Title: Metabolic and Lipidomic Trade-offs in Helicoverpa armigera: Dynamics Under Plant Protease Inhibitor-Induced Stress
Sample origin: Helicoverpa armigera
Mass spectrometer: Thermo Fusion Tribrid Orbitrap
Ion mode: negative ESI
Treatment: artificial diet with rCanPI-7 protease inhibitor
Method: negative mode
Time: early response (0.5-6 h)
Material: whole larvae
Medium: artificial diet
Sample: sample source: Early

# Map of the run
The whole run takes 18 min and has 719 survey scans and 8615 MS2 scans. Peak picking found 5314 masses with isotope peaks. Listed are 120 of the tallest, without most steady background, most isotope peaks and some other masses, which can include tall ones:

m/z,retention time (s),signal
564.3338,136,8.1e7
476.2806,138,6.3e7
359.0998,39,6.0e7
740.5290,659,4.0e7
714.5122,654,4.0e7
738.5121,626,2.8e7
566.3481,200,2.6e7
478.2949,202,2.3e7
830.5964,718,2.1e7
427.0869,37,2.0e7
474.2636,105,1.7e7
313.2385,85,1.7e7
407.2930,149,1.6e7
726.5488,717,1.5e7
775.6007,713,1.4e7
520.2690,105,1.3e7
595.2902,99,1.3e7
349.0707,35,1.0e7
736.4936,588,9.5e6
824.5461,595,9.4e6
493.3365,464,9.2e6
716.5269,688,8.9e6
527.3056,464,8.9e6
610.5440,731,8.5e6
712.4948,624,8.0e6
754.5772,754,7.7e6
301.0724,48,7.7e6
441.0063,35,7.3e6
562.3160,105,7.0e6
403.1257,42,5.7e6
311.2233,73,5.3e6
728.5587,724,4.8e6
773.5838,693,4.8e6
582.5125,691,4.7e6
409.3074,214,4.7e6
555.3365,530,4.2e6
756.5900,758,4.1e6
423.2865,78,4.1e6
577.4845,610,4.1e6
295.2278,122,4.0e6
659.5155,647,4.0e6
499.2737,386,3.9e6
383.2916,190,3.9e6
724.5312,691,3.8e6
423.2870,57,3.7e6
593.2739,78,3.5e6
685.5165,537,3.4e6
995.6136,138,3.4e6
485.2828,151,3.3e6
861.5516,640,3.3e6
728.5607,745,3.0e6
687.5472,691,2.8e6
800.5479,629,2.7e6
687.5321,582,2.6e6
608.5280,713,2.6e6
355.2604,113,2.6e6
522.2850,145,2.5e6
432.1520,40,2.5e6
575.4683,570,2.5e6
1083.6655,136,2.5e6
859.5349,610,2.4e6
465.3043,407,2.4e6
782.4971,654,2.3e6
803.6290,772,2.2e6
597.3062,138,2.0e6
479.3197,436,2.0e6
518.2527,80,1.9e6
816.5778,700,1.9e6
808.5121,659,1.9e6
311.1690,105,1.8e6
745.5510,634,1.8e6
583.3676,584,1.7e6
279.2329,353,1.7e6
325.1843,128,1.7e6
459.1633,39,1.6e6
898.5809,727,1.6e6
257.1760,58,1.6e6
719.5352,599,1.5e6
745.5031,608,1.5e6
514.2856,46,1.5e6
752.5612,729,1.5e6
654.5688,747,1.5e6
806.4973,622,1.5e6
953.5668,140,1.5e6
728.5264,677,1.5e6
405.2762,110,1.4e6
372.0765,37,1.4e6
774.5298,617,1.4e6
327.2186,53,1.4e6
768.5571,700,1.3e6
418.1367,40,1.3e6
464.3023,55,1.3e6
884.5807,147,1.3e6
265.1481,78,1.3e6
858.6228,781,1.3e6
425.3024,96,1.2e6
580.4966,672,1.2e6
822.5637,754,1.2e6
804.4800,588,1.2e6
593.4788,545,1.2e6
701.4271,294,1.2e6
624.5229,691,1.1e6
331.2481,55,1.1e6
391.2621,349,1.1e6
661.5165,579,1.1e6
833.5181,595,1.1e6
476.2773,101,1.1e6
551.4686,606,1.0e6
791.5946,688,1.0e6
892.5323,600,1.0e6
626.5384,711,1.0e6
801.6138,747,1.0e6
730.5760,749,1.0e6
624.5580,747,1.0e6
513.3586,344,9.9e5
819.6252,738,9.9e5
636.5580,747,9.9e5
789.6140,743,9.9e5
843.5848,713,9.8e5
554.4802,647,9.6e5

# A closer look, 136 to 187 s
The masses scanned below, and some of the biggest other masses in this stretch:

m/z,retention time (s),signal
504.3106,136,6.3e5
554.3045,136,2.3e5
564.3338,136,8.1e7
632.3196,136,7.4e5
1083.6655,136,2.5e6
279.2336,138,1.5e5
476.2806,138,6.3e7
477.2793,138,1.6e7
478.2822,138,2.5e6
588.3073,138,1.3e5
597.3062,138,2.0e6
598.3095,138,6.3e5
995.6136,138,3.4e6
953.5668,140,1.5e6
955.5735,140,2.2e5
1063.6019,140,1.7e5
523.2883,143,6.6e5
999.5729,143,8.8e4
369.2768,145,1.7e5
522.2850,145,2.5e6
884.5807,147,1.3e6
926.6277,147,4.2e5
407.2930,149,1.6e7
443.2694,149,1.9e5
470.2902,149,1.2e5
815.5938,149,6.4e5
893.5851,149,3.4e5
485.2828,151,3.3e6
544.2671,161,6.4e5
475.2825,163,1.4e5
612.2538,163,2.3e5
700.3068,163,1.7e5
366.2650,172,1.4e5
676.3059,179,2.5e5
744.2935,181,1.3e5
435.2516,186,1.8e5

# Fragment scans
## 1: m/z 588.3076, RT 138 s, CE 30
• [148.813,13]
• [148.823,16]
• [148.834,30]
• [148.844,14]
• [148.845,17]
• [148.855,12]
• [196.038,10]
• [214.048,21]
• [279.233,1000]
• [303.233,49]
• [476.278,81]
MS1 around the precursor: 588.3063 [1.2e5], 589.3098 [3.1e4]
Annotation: Ranked ion formulas (unconfirmed): C32H47NO7P- 0.17. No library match.

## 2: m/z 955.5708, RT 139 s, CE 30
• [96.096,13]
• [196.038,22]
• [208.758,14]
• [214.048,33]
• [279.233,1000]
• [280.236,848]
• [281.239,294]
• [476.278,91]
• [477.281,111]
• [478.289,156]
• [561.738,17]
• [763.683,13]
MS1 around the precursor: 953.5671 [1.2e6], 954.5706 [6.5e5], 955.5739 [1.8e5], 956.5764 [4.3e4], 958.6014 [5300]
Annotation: Ion formula probably C46H87N2O14P2-. The selected precursor is its M+2 isotope peak. Confidence 0.75.

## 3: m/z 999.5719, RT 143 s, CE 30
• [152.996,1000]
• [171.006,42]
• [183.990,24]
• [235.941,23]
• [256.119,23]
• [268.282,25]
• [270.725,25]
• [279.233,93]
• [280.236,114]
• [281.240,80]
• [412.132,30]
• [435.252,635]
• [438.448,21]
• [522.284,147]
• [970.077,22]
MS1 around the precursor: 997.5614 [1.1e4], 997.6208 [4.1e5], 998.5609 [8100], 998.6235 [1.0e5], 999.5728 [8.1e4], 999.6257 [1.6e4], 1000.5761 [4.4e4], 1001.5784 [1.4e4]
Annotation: Ion formula probably C47H89N2O16P2-. Another ion of the same compound would help confirm this. Confidence 0.80.
Peaks: 152.996 = C3H6O5P-; 171.006 = C3H8O6P-; 279.233 = C18H31O2-

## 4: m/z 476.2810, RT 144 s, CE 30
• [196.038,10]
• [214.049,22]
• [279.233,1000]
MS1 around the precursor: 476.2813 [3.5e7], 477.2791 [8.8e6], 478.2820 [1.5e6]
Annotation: Ion C23H43NO7P-, likely [M-H]- of C23H44NO7P; structure open. Confidence 1.00.
Peaks: 279.233 = C18H31O2-

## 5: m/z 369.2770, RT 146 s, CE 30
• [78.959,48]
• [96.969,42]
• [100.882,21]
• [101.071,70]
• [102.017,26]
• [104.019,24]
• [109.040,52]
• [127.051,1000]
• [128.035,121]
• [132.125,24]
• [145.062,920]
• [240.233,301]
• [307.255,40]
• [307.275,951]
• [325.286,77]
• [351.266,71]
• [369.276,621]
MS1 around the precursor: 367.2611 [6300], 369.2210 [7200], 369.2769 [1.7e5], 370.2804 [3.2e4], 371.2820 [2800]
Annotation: Ion C20H37N2O4-, likely [M-H]- of C20H38N2O4; structure open. Confidence 0.99. Likely class: Carboxylic acids and derivatives.
Peaks: 101.071 = C4H9N2O-; 109.040 = C5H5N2O-; 127.051 = C5H7N2O2-; 128.035 = C5H6NO3-; 145.062 = C5H9N2O3-; 240.233 = C15H30NO-; 307.275 = C19H35N2O- loss of CH2O3; 325.286 = C19H37N2O2- loss of CO2; 351.266 = C20H35N2O3- loss of H2O; 369.276 = C20H37N2O4- (precursor)
Candidates for C20H38N2O4 [M-H]-, with the chance of each: 5-amino-5-oxo-2-(pentadecanoylamino)pentanoic acid, CCCCCCCCCCCCCCC(=O)NC(CCC(N)=O)C(=O)O (in silico) 0.17; other 0.83

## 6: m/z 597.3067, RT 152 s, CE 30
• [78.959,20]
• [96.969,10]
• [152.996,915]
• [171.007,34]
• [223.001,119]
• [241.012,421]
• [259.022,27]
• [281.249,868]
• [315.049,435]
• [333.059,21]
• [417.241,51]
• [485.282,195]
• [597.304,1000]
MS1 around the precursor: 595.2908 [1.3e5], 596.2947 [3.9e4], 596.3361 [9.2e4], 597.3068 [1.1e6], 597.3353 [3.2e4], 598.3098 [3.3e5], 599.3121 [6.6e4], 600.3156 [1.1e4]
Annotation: lysophosphatidylinositol; LPI 18:1; C27H51O12P; [M-H]-.
Peaks: 152.996 = C3H6O5P-; 223.001 = C6H8O7P-; 241.012 = C6H10O8P-; 281.249 = C18H33O2-; 315.049 = C9H16O10P-; 417.241 = C21H38O6P-; 597.304 = C27H50O12P- (precursor)

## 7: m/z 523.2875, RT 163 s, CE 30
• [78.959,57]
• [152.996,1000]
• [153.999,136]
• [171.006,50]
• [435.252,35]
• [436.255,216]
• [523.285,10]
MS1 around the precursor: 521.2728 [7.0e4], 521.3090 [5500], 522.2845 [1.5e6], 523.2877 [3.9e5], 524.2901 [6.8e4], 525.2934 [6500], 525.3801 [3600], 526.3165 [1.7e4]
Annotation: Composition C24H45NO9P-; not identified further. Confidence 0.98. Likely class: Glycerophospholipids. The selected precursor is its M+1 isotope peak.

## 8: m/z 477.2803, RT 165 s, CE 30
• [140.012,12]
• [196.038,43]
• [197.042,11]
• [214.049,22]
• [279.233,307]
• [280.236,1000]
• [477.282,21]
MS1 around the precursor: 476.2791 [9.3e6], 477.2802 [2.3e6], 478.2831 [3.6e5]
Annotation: Composition C23H43NO7P-; not identified further. The selected precursor is its M+1 isotope peak.

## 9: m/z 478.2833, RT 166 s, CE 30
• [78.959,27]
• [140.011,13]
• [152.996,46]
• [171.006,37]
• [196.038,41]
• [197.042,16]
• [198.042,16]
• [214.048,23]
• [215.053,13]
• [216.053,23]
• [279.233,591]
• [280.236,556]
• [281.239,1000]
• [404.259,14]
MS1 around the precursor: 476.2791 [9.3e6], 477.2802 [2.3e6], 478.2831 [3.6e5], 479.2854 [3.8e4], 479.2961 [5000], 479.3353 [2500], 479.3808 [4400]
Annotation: Likely the lipid LPE 18:2 (C23H44NO7P, [M-H]-). The selected precursor is its M+2 isotope peak. Confidence 0.85.

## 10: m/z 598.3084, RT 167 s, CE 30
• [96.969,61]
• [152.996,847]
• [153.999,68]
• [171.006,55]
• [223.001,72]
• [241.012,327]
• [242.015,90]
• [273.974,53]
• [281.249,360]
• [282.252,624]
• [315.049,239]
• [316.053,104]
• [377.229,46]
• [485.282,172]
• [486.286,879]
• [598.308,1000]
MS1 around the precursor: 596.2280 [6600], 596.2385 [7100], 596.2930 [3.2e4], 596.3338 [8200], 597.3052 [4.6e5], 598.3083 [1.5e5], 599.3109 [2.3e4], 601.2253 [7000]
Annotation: Composition C27H50O12P-; not identified further. Confidence 0.98. Likely class: Glycerophospholipids. The selected precursor is its M+1 isotope peak.

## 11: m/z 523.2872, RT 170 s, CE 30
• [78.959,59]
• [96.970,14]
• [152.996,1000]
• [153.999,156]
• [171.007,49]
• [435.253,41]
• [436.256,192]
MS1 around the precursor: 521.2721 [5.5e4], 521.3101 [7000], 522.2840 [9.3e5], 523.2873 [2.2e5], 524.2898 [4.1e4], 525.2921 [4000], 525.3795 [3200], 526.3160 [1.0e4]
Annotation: Composition C24H45NO9P-; not identified further. Confidence 0.98. Likely class: Glycerophospholipids. The selected precursor is its M+1 isotope peak.

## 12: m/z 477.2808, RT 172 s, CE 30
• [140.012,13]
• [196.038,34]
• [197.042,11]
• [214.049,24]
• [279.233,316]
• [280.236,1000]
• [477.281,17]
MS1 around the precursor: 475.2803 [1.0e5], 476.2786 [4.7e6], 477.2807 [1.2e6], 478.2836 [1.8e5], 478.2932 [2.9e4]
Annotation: Composition C23H43NO7P-; not identified further. The selected precursor is its M+1 isotope peak.

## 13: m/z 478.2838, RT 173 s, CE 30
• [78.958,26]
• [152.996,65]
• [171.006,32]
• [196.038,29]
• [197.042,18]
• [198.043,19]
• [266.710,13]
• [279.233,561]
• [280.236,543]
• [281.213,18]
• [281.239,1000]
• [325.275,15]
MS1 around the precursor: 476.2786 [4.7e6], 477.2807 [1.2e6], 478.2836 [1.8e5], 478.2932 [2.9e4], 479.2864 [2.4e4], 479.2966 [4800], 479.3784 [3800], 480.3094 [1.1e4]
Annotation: Likely the lipid LPE 18:2 (C23H44NO7P, [M-H]-). The selected precursor is its M+2 isotope peak. Confidence 0.86.

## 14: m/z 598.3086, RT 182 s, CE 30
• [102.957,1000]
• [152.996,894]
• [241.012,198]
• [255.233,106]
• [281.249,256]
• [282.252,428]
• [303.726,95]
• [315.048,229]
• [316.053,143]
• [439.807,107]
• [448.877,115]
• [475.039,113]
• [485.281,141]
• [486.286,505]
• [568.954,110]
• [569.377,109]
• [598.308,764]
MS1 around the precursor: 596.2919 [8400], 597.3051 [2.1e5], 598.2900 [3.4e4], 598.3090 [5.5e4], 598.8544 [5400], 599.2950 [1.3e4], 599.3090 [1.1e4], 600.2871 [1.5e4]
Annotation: Composition C27H50O12P-; not identified further. The selected precursor is its M+1 isotope peak.

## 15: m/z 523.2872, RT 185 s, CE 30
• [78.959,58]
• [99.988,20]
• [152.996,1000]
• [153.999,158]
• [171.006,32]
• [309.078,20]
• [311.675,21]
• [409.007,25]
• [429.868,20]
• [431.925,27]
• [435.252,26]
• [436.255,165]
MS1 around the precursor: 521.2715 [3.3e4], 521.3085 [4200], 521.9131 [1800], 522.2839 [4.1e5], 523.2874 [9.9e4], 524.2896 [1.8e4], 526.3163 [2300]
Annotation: Composition C24H45NO9P-; not identified further. Confidence 0.98. Likely class: Glycerophospholipids. The selected precursor is its M+1 isotope peak.

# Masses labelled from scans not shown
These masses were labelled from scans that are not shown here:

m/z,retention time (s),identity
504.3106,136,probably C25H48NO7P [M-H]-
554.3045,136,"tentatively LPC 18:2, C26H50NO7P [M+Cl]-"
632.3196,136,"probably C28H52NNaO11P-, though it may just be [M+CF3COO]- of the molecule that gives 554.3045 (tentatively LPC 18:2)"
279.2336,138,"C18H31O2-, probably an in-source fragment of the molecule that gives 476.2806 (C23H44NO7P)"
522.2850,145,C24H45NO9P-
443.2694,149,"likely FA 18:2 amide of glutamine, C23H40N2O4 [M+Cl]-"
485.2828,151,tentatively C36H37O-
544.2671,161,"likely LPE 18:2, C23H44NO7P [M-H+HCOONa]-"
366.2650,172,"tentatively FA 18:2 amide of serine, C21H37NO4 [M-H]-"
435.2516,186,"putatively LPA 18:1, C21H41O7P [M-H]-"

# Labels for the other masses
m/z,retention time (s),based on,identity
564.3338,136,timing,probably [M+HCOO]- of the molecule that gives 554.3045 (tentatively LPC 18:2)
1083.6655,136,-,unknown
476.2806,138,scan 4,probably C23H44NO7P [M-H]-
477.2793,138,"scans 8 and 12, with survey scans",probably an isotope peak of 476.2806
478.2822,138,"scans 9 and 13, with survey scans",probably an isotope peak of 476.2806
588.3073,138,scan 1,unknown
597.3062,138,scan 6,"LPI 18:1, C27H51O12P [M-H]-"
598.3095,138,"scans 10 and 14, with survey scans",probably an isotope peak of 597.3062
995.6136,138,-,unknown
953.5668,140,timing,probably [2M-H]- of the molecule that gives 476.2806 (C23H44NO7P)
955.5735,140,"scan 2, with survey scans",probably an isotope peak of 953.5668
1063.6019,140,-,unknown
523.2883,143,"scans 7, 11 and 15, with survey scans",probably an isotope peak of 522.2850
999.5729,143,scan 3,tentatively C47H89N2O16P2-
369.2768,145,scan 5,probably C20H38N2O4 [M-H]-
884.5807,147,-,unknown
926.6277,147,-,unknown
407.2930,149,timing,probably [M-H]- of the molecule that gives 443.2694 (likely FA 18:2 amide of glutamine)
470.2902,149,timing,probably [M+NO3]- of the molecule that gives 443.2694 (likely FA 18:2 amide of glutamine)
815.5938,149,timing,probably [2M-H]- of the molecule that gives 443.2694 (likely FA 18:2 amide of glutamine)
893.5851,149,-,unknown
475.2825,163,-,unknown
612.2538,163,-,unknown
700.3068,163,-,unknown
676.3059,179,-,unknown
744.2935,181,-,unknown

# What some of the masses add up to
- At 136 s, 2 masses probably come from one molecule, tentatively LPC 18:2 (C26H50NO7P): 554.3045 [M+Cl]- and 564.3338 [M+HCOO]-.
- At 138 s, 3 masses probably come from one molecule, C23H44NO7P: 476.2806 [M-H]-, 953.5668 [2M-H]- and 279.2336 fragment.
- At 149 s, 4 masses probably come from one molecule, likely FA 18:2 amide of glutamine (C23H40N2O4): 443.2694 [M+Cl]-, 407.2930 [M-H]-, 470.2902 [M+NO3]- and 815.5938 [2M-H]-.